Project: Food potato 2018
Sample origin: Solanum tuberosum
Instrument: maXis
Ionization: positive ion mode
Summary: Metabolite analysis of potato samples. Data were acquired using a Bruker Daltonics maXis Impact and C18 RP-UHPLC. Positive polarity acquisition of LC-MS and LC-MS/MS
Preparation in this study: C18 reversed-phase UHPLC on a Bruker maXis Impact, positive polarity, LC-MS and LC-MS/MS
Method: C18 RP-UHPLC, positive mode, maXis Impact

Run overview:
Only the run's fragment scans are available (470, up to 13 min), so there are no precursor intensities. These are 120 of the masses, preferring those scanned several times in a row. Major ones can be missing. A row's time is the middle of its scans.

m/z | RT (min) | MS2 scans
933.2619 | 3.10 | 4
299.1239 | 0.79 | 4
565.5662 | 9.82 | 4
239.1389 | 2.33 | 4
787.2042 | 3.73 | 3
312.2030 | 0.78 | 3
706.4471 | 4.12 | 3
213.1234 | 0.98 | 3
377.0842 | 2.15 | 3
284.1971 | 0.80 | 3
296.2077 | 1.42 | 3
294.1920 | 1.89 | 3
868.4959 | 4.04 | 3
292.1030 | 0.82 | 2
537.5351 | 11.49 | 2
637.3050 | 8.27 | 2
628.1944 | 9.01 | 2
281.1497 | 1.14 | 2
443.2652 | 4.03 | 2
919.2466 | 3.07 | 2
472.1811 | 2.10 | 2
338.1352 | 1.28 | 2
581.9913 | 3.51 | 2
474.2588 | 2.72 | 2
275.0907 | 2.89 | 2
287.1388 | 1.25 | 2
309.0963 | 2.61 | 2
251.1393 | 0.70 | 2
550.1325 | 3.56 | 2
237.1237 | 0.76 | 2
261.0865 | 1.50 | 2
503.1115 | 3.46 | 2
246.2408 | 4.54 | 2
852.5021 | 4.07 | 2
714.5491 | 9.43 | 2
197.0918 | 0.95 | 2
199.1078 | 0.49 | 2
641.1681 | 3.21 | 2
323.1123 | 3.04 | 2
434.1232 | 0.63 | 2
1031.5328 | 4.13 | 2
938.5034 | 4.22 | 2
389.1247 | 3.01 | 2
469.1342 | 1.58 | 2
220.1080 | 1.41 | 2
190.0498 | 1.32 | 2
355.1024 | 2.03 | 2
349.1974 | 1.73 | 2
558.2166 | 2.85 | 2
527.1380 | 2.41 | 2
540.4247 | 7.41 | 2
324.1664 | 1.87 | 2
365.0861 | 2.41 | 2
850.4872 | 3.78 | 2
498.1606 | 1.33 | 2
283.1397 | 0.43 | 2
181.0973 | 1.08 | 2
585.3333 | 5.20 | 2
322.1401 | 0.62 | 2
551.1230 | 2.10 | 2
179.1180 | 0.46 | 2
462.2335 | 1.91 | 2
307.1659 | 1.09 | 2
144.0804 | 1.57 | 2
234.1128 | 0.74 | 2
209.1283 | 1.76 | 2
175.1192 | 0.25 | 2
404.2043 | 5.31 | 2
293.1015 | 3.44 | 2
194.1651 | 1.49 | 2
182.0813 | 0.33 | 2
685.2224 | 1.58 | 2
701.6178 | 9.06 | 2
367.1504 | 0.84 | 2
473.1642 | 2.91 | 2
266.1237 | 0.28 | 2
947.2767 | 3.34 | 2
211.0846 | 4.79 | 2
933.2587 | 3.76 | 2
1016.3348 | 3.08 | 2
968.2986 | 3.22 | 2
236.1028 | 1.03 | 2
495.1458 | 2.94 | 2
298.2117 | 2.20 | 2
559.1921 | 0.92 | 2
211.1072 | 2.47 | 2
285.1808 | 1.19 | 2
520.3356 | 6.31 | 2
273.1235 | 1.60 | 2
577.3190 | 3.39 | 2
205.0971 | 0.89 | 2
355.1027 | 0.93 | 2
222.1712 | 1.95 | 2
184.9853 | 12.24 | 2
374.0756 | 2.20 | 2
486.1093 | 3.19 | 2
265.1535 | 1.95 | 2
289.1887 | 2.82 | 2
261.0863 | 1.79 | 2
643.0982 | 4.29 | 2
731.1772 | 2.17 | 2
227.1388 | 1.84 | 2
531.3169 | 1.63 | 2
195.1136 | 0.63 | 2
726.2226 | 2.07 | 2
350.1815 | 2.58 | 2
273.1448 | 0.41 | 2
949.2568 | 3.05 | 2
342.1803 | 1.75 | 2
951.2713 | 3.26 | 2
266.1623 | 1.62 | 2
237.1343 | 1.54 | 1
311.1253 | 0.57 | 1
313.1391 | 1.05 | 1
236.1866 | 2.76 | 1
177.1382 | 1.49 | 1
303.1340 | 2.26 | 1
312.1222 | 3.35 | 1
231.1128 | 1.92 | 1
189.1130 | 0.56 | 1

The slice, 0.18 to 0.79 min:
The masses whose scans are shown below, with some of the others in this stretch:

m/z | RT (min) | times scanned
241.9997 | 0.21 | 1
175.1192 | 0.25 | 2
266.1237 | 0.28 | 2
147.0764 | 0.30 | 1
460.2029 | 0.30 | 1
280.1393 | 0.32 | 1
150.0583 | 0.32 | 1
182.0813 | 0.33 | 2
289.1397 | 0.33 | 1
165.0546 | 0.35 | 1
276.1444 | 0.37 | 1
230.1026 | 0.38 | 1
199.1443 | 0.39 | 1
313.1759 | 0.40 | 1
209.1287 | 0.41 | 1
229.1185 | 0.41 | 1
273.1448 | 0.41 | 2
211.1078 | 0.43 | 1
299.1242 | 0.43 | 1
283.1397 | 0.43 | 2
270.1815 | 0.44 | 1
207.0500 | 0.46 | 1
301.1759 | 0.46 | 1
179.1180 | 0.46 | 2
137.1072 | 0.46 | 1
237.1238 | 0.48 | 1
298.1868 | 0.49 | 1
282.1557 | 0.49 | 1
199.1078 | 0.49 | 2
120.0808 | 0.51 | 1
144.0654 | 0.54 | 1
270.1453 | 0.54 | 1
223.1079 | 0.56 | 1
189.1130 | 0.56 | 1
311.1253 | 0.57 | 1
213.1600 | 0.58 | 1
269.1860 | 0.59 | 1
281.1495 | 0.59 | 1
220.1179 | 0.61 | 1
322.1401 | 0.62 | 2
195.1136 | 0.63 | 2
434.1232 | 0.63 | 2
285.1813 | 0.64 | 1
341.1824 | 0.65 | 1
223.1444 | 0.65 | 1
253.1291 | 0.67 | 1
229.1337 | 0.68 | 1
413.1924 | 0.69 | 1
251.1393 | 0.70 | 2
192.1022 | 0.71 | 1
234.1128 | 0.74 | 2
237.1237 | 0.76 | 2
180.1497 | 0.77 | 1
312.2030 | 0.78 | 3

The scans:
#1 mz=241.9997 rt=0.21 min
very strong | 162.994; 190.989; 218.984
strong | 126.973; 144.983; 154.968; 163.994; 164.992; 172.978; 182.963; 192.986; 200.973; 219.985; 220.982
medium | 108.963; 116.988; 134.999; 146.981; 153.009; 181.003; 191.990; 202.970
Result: Likely inorganic or metal-containing ion.

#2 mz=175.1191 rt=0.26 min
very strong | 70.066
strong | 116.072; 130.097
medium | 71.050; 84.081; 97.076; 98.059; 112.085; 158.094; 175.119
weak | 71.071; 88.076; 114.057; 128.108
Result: [M+H]+ of C6H14N4O2, probably Arginine, NC(N)=NCCCC(N)C(=O)O. Likely class: Carboxylic acids and derivatives.
Peak formulas, by exact mass: 70.066 C4H8N+; 71.050 C4H7O+; 84.081 C5H10N+ loss of CH5N3O2; 97.076 C5H9N2+ loss of CH6N2O2; 98.059 C5H8NO+ loss of CH7N3O; 130.097 C5H12N3O+ loss of CH3NO; 175.119 C6H15N4O2+ precursor
Chance of each structure for C6H14N4O2 [M+H]+: 85% Arginine, NC(N)=NCCCC(N)C(=O)O; 15% not listed

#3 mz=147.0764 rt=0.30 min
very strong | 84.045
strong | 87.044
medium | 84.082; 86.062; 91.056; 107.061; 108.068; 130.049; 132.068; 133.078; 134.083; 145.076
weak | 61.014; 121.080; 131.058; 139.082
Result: Likely formula C5H10N2O3 ([M+H]+, ion C5H11N2O3+). This scan alone may not settle the call.
Peak formulas, by exact mass: 84.045 C4H6NO+ loss of CH5NO2; 87.044 C4H7O2+ loss of CH4N2O; 130.049 C5H8NO3+ loss of NH3
Chance of each structure for C5H10N2O3 [M+H]+: 20% Glutamine, NC(=O)CCC(N)C(=O)O; 80% not listed

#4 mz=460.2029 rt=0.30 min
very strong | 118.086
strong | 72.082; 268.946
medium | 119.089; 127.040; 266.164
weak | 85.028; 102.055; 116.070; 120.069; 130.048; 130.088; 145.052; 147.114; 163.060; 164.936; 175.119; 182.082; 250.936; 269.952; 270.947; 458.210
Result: By mass alone: 118.086 C5H12NO2+, 72.082 C4H10N+.

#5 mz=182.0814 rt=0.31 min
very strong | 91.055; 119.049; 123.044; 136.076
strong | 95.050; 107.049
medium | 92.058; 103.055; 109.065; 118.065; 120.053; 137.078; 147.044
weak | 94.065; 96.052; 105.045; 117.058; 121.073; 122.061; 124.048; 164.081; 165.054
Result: Tyrosine, C9H11NO3, [M+H]+, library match (level 2). SMILES NC(Cc1ccc(O)cc1)C(=O)O A positional isomer or stereoisomer could give the same spectrum. Class: Organic acids and derivatives > Carboxylic acids and derivatives.
Peak formulas, by exact mass: 91.055 C7H7+ benzyl/tropylium; 95.050 C6H7O+ from *c1ccc(O)cc1; 103.055 C8H7+ loss of CH5NO3; 107.049 C7H7O+ hydroxybenzyl; 109.065 C7H9O+ from *Cc1ccc(O)cc1; 118.065 C8H8N+ loss of CH2O2 + H2O; 119.049 C8H7O+ loss of CH5NO2; 123.044 C7H7O2+ loss of C2H5NO; 136.076 C8H10NO+ tyrosine immonium; 147.044 C9H7O2+ loss of H2O + NH3; 165.054 C9H9O3+ loss of NH3

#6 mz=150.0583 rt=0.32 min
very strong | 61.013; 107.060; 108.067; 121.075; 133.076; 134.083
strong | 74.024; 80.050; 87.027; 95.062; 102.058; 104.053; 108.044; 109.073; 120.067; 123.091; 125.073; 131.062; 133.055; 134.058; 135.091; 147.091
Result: Ion formula C5H12NO2S+; adduct and structure open. Some main peaks are unassigned, so the spectrum may be mixed.

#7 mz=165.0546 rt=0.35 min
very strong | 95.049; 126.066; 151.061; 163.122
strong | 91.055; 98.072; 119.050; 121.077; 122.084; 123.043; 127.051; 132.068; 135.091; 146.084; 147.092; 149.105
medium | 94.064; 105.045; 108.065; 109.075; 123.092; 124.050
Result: Comes out with scan 5, and the two masses fit one molecule, C9H11NO3, as [M+H]+ there and [M+H-NH3]+ here. The ion is then C9H9O3+.

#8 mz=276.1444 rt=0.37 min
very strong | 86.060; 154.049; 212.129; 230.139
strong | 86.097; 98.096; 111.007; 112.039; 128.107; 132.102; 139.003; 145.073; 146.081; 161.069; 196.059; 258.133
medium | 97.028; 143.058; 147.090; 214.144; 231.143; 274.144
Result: Likely formula C12H21NO6 ([M+H]+, ion C12H22NO6+).
Peak formulas, by exact mass: 86.060 C4H8NO+; 86.097 C5H12N+; 97.028 C5H5O2+; 98.096 C6H12N+; 111.007 C5H3O3+; 112.039 C5H6NO2+; 128.107 C7H14NO+; 132.102 C6H14NO2+; 146.081 C6H12NO3+; 196.059 C9H10NO4+; 212.129 C11H18NO3+ loss of CH2O2 + H2O; 214.144 C11H20NO3+ loss of CH2O3; 230.139 C11H20NO4+ loss of CH2O2; 258.133 C12H20NO5+ loss of H2O

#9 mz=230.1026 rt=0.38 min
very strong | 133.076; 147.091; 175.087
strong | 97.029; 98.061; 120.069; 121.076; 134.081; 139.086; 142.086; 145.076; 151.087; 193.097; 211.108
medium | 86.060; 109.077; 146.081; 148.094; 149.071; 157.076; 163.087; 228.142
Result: Tentative composition C10H16NO5+. This spectrum alone may not be enough to confirm it. Some main peaks are unassigned, so the spectrum may be mixed.

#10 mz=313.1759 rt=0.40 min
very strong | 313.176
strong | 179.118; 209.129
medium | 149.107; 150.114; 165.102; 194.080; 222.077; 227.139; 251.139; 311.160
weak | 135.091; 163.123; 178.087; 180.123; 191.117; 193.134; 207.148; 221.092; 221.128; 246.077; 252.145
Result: Tentative formulas, best first: C15H25N2O5+ 0.45. By mass alone: 149.107 C9H13N2+.

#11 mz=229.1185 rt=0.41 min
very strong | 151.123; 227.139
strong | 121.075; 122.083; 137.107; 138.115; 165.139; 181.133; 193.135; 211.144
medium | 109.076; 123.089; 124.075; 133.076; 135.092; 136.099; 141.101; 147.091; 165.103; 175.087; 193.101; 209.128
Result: Likely formula C10H16N2O4 ([M+H]+, ion C10H17N2O4+). Likely class: Diazines.
Peak formulas, by exact mass: 109.076 C6H9N2+; 121.075 C7H9N2+; 122.083 C7H10N2+•; 124.075 C7H10NO+; 133.076 C8H9N2+; 135.092 C8H11N2+ loss of C2H6O4; 137.107 C8H13N2+ loss of C2H4O4; 141.101 C7H13N2O+ loss of C3H4O3; 147.091 C9H11N2+; 151.123 C9H15N2+ loss of CH2O4; 175.087 C10H11N2O+ loss of 3 H2O
Chance of each structure for C10H16N2O4 [M+H]+: 11% 1-(5,6-dimethylpyrazin-2-yl)butane-1,2,3,4-tetrol, Cc1ncc(C(O)C(O)C(O)CO)nc1C; 5% 1-(5-ethylpyrazin-2-yl)butane-1,2,3,4-tetrol, CCc1cnc(C(O)C(O)C(O)CO)cn1; 84% not listed

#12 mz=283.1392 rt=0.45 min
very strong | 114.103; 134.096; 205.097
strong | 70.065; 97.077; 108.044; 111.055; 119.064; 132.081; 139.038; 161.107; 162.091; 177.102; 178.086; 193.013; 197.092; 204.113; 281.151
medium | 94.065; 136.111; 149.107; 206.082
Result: Likely formula C12H18N4O4 ([M+H]+, ion C12H19N4O4+). Likely class: Carboxylic acids and derivatives. This scan alone may not settle the call.
Peak formulas, by exact mass: 70.065 C4H8N+; 94.065 C6H8N+; 97.077 C5H9N2+; 108.044 C6H6NO+; 111.055 C5H7N2O+; 114.103 C5H12N3+; 132.081 C9H10N+; 134.096 C9H12N+; 136.111 C9H14N+; 139.038 C7H7O3+; 149.107 C9H13N2+; 161.107 C10H13N2+; 162.091 C10H12NO+; 177.102 C10H13N2O+; 178.086 C10H12NO2+; 197.092 C9H13N2O3+ loss of C3H6N2O; 204.113 C11H14N3O+ loss of CH5NO3; 205.097 C11H13N2O2+ loss of CH6N2O2; 206.082 C11H12NO3+ loss of CH7N3O

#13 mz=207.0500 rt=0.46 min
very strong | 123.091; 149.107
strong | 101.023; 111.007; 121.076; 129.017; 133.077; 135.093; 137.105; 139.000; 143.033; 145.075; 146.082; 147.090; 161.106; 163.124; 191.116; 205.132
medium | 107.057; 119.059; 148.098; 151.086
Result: Tentative composition C7H11O7+. This scan alone may not settle the call. Some main peaks are unassigned, so the spectrum may be mixed.

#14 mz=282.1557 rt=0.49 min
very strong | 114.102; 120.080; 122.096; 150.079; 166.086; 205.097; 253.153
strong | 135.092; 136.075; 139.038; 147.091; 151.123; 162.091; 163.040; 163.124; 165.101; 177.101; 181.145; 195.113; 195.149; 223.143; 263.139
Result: Tentative formulas, best first: C12H20N5O3+ 0.42. By mass alone: 151.123 C9H15N2+, 147.091 C9H11N2+, 122.096 C8H12N+, 120.080 C8H10N+. Possible markers: 120.080 (phenylalanine immonium).

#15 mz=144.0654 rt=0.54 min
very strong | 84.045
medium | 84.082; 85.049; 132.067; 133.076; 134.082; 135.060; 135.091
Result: [M+H]+ of C6H9NO3, probably Methyl L-pyroglutamate, COC(=O)C1CCC(O)=N1.
Peak formulas, by exact mass: 84.045 C4H6NO+ from *C1CCC(O)=N1
Chance of each structure for C6H9NO3 [M+H]+: 72% Methyl L-pyroglutamate, COC(=O)C1CCC(O)=N1; 28% not listed

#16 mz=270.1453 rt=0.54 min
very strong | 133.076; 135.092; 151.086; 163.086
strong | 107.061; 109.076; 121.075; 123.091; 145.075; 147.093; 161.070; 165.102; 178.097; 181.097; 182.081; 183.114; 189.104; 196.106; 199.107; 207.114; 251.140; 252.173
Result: Likely formula C12H19N3O4 ([M+H]+, ion C12H20N3O4+).
Peak formulas, by exact mass: 107.061 C6H7N2+; 109.076 C6H9N2+; 121.075 C7H9N2+; 123.091 C7H11N2+; 133.076 C8H9N2+; 135.092 C8H11N2+; 145.075 C9H9N2+; 147.093 C9H11N2+; 151.086 C8H11N2O+; 161.070 C9H9N2O+; 163.086 C9H11N2O+; 165.102 C9H13N2O+; 178.097 C9H12N3O+ loss of C3H8O3; 181.097 C9H13N2O2+ loss of C3H7NO2; 182.081 C9H12NO3+ loss of C3H8N2O; 199.107 C9H15N2O3+ loss of C3H5NO; 207.114 C11H15N2O2+ loss of CH5NO2

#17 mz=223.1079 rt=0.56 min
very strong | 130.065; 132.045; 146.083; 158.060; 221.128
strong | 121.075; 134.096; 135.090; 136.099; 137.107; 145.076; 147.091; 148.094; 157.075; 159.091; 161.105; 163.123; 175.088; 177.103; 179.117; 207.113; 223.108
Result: Likely formula C11H14N2O3 ([M+H]+, ion C11H15N2O3+).
Peak formulas, by exact mass: 121.075 C7H9N2+; 130.065 C9H8N+ loss of C2H7NO3; 132.045 C8H6NO+ loss of C3H9NO2; 134.096 C9H12N+ loss of C2H3NO3; 135.090 C8H11N2+ loss of C3H4O3; 136.099 C8H12N2+•; 137.107 C8H13N2+ loss of C3H2O3; 145.076 C9H9N2+ loss of C2H6O3; 146.083 C9H10N2+•; 147.091 C9H11N2+ loss of C2H4O3; 157.075 C10H9N2+; 158.060 C10H8NO+; 159.091 C10H11N2+ loss of CH2O2 + H2O; 175.088 C10H11N2O+ loss of CH4O2; 177.103 C10H13N2O+ loss of CH2O2; 179.117 C10H15N2O+ loss of CO2; 223.108 C11H15N2O3+ precursor

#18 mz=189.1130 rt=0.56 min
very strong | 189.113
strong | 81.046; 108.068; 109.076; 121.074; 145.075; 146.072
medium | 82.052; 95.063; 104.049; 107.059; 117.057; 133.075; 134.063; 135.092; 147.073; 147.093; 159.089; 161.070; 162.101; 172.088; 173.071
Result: Likely formula C10H12N4 ([M+H]+, ion C10H13N4+).
Peak formulas, by exact mass: 81.046 C4H5N2+; 104.049 C7H6N+ loss of C3H7N3; 107.059 C6H7N2+ loss of C4H6N2; 108.068 C6H8N2+•; 109.076 C6H9N2+ loss of C4H4N2; 117.057 C8H7N+•; 133.075 C8H9N2+ loss of C2H4N2; 135.092 C8H11N2+ loss of C2H2N2; 145.075 C9H9N2+ loss of CH4N2; 147.093 C9H11N2+ loss of CH2N2; 172.088 C10H10N3+ loss of NH3; 189.113 C10H13N4+ precursor

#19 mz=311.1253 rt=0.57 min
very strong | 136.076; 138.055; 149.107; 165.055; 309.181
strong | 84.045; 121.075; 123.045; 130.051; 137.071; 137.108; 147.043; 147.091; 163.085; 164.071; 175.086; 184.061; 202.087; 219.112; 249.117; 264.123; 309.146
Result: Tentative composition C14H19N2O6+. This scan alone may not settle the call.
Peak formulas, by exact mass: 84.045 C4H6NO+; 121.075 C7H9N2+; 123.045 C7H7O2+; 136.076 C8H10NO+; 137.071 C7H9N2O+; 137.108 C8H13N2+; 138.055 C7H8NO2+; 147.043 C9H7O2+; 147.091 C9H11N2+; 149.107 C9H13N2+; 164.071 C9H10NO2+; 165.055 C9H9O3+; 175.086 C10H11N2O+; 184.061 C8H10NO4+; 202.087 C12H12NO2+; 219.112 C12H15N2O2+ loss of C2H4O4

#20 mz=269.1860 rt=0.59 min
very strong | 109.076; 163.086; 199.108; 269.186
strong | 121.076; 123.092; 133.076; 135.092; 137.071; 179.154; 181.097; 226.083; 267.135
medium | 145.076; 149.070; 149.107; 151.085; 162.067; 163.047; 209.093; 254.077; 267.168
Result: Tentative formulas, best first: C14H25N2O3+ 0.29. By mass alone: 123.092 C7H11N2+, 109.076 C6H9N2+.

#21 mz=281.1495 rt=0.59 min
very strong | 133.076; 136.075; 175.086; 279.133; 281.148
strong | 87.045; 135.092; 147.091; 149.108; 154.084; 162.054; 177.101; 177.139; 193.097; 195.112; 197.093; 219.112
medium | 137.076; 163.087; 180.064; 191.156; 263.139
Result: Tentative composition C14H21N2O4+.
Peak formulas, by exact mass: 87.045 C4H7O2+; 133.076 C8H9N2+; 135.092 C8H11N2+; 136.075 C8H10NO+; 147.091 C9H11N2+; 149.108 C9H13N2+; 162.054 C9H8NO2+; 163.087 C9H11N2O+; 175.086 C10H11N2O+; 177.101 C10H13N2O+; 177.139 C11H17N2+; 193.097 C10H13N2O2+ loss of C4H8O2; 195.112 C10H15N2O2+ loss of C4H6O2; 197.093 C9H13N2O3+ loss of C5H8O; 219.112 C12H15N2O2+ loss of C2H6O2; 263.139 C14H19N2O3+ loss of H2O; 281.148 C14H21N2O4+ precursor

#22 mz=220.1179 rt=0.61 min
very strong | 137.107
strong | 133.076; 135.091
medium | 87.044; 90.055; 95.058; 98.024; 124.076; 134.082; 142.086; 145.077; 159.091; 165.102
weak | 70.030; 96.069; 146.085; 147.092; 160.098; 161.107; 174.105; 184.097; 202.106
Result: Ion formula C9H18NO5+; adduct and structure open. Some main peaks are unassigned, so the spectrum may be mixed.

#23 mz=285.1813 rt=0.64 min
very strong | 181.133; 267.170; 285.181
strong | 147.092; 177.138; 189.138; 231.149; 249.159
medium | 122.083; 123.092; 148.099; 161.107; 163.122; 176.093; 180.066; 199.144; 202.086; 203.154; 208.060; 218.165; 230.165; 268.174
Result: Tentative formulas, best first: C14H25N2O4+ 0.85. Top candidate: [M+H]+ of C14H24N2O4. If C14H25N2O4+: fragments: 267.170 C14H23N2O3+, 249.159 C14H21N2O2+, 231.149 C14H19N2O+, 203.154 C13H19N2+, 199.144 C10H19N2O2+, 189.138 C12H17N2+, 181.133 C10H17N2O+, 177.138 C11H17N2+, 163.122 C10H15N2+, 147.092 C9H11N2+, 123.092 C7H11N2+. Neutral losses: H2O to 267.170, 2 H2O to 249.159, 3 H2O to 231.149.

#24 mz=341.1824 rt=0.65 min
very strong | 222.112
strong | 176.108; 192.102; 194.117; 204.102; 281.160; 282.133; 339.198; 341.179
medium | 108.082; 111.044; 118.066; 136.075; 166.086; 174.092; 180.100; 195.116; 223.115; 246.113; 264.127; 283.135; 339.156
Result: Neutral losses: C2H4O2 to 281.160. By mass alone: 118.066 C8H8N+, 111.044 C6H7O2+, 108.082 C7H10N+.

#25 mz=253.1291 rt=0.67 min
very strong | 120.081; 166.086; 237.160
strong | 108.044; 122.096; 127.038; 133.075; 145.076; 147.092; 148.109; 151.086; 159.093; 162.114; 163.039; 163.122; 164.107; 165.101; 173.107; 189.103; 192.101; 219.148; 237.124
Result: Likely formula C11H16N4O3 ([M+H]+, ion C11H17N4O3+). This scan alone may not settle the call.
Peak formulas, by exact mass: 108.044 C6H6NO+; 120.081 C8H10N+; 122.096 C8H12N+; 127.038 C6H7O3+; 133.075 C8H9N2+; 145.076 C9H9N2+; 147.092 C9H11N2+; 151.086 C8H11N2O+; 162.114 C10H14N2+•; 163.039 C9H7O3+ loss of C2H10N4; 163.122 C10H15N2+ loss of CH2N2O3; 164.107 C10H14NO+ loss of CH3N3O2; 165.101 C9H13N2O+ loss of C2H4N2O2; 166.086 C9H12NO2+ loss of C2H5N3O

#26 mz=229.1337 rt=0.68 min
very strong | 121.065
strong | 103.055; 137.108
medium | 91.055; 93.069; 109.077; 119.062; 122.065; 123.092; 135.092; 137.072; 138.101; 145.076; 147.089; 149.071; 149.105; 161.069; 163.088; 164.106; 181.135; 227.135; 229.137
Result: Likely formula C14H16N2O ([M+H]+, ion C14H17N2O+).
Peak formulas, by exact mass: 91.055 C7H7+; 93.069 C7H9+; 103.055 C8H7+; 109.077 C6H9N2+; 121.065 C8H9O+; 123.092 C7H11N2+; 135.092 C8H11N2+ loss of C6H6O; 137.072 C7H9N2O+ loss of C7H8; 137.108 C8H13N2+ loss of C6H4O; 145.076 C9H9N2+ loss of C5H8O; 149.071 C8H9N2O+ loss of C6H8; 164.106 C10H14NO+ loss of C4H3N

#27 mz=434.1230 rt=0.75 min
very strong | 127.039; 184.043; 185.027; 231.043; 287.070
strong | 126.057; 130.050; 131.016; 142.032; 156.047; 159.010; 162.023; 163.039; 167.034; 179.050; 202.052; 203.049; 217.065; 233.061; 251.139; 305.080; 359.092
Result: Likely formula C16H23N3O9S ([M+H]+, ion C16H24N3O9S+). Likely class: Carboxylic acids and derivatives.
Peak formulas, by exact mass: 127.039 C6H7O3+; 130.050 C5H8NO3+; 131.016 C5H7O2S+; 142.032 C6H8NOS+; 156.047 C7H10NOS+; 159.010 C6H7O3S+; 162.023 C5H8NO3S+; 163.039 C9H7O3+; 167.034 C8H7O4+; 179.050 C13H7O+; 184.043 C8H10NO2S+; 185.027 C8H9O3S+; 202.052 C8H12NO3S+; 231.043 C8H11N2O4S+; 251.139 C13H19N2O3+; 287.070 C11H15N2O5S+; 305.080 C11H17N2O6S+; 359.092 C14H19N2O7S+ loss of C2H5NO2

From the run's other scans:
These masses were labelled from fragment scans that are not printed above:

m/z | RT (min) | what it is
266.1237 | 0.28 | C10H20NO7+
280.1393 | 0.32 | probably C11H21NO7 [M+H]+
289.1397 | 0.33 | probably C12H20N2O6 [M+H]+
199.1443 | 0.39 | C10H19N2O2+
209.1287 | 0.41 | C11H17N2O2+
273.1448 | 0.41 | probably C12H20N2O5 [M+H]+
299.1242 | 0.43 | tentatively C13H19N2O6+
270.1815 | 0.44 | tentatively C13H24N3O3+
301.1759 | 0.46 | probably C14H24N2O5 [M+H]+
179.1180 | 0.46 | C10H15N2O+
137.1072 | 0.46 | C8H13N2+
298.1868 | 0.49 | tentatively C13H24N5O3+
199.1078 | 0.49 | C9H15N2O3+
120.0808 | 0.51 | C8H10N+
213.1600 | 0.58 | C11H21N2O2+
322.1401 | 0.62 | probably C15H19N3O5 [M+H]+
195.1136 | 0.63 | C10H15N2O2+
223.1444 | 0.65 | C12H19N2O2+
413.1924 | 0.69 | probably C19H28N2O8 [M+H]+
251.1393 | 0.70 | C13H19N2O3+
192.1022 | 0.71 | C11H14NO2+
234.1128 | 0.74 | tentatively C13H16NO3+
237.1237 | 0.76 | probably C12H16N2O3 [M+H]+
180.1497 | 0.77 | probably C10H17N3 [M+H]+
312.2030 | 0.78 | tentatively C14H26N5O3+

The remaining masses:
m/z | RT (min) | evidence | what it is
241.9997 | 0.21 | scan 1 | probably an inorganic or metal-containing ion
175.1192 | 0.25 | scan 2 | likely Arginine, C6H14N4O2 [M+H]+
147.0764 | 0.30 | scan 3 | probably C5H10N2O3 [M+H]+
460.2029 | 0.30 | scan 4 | unassigned
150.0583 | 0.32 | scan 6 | probably C5H12NO2S+ (the spectrum may be mixed)
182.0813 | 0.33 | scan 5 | putatively Tyrosine, C9H11NO3 [M+H]+
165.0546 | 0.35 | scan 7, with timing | probably [M+H-NH3]+ of the molecule that gives 182.0813 (putatively Tyrosine)
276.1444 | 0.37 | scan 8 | probably C12H21NO6 [M+H]+
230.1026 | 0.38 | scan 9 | tentatively C10H16NO5+ (the spectrum may be mixed)
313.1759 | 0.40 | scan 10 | unassigned
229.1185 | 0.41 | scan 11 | probably C10H16N2O4 [M+H]+
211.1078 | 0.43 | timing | probably [M+H-H2O]+ of the molecule that gives 229.1185 (C10H16N2O4)
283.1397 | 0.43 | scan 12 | probably C12H18N4O4 [M+H]+
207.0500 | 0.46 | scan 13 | tentatively C7H11O7+ (the spectrum may be mixed)
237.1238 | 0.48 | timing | probably [M+H-2H2O]+ of the molecule that gives 273.1448 (C12H20N2O5)
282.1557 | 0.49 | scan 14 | unassigned
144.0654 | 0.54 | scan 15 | likely Methyl L-pyroglutamate, C6H9NO3 [M+H]+
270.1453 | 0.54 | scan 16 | probably C12H19N3O4 [M+H]+
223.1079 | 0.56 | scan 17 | probably C11H14N2O3 [M+H]+
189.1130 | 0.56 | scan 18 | probably C10H12N4 [M+H]+
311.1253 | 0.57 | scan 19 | tentatively C14H19N2O6+
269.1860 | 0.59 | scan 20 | unassigned
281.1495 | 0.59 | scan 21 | tentatively C14H21N2O4+
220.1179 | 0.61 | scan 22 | probably C9H18NO5+ (the spectrum may be mixed)
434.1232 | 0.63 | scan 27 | probably C16H23N3O9S [M+H]+
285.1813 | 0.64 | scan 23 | unassigned
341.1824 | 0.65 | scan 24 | unassigned
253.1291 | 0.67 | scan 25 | probably C11H16N4O3 [M+H]+
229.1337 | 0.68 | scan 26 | probably C14H16N2O [M+H]+

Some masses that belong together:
- At 0.33 min, 2 masses probably come from one molecule, putatively Tyrosine (C9H11NO3): 182.0813 [M+H]+ and 165.0546 [M+H-NH3]+.
- At 0.41 min, 2 masses probably come from one molecule, C10H16N2O4: 229.1185 [M+H]+ and 211.1078 [M+H-H2O]+.
- At 0.41 min, 2 masses probably come from one molecule, C12H20N2O5: 273.1448 [M+H]+ and 237.1238 [M+H-2H2O]+.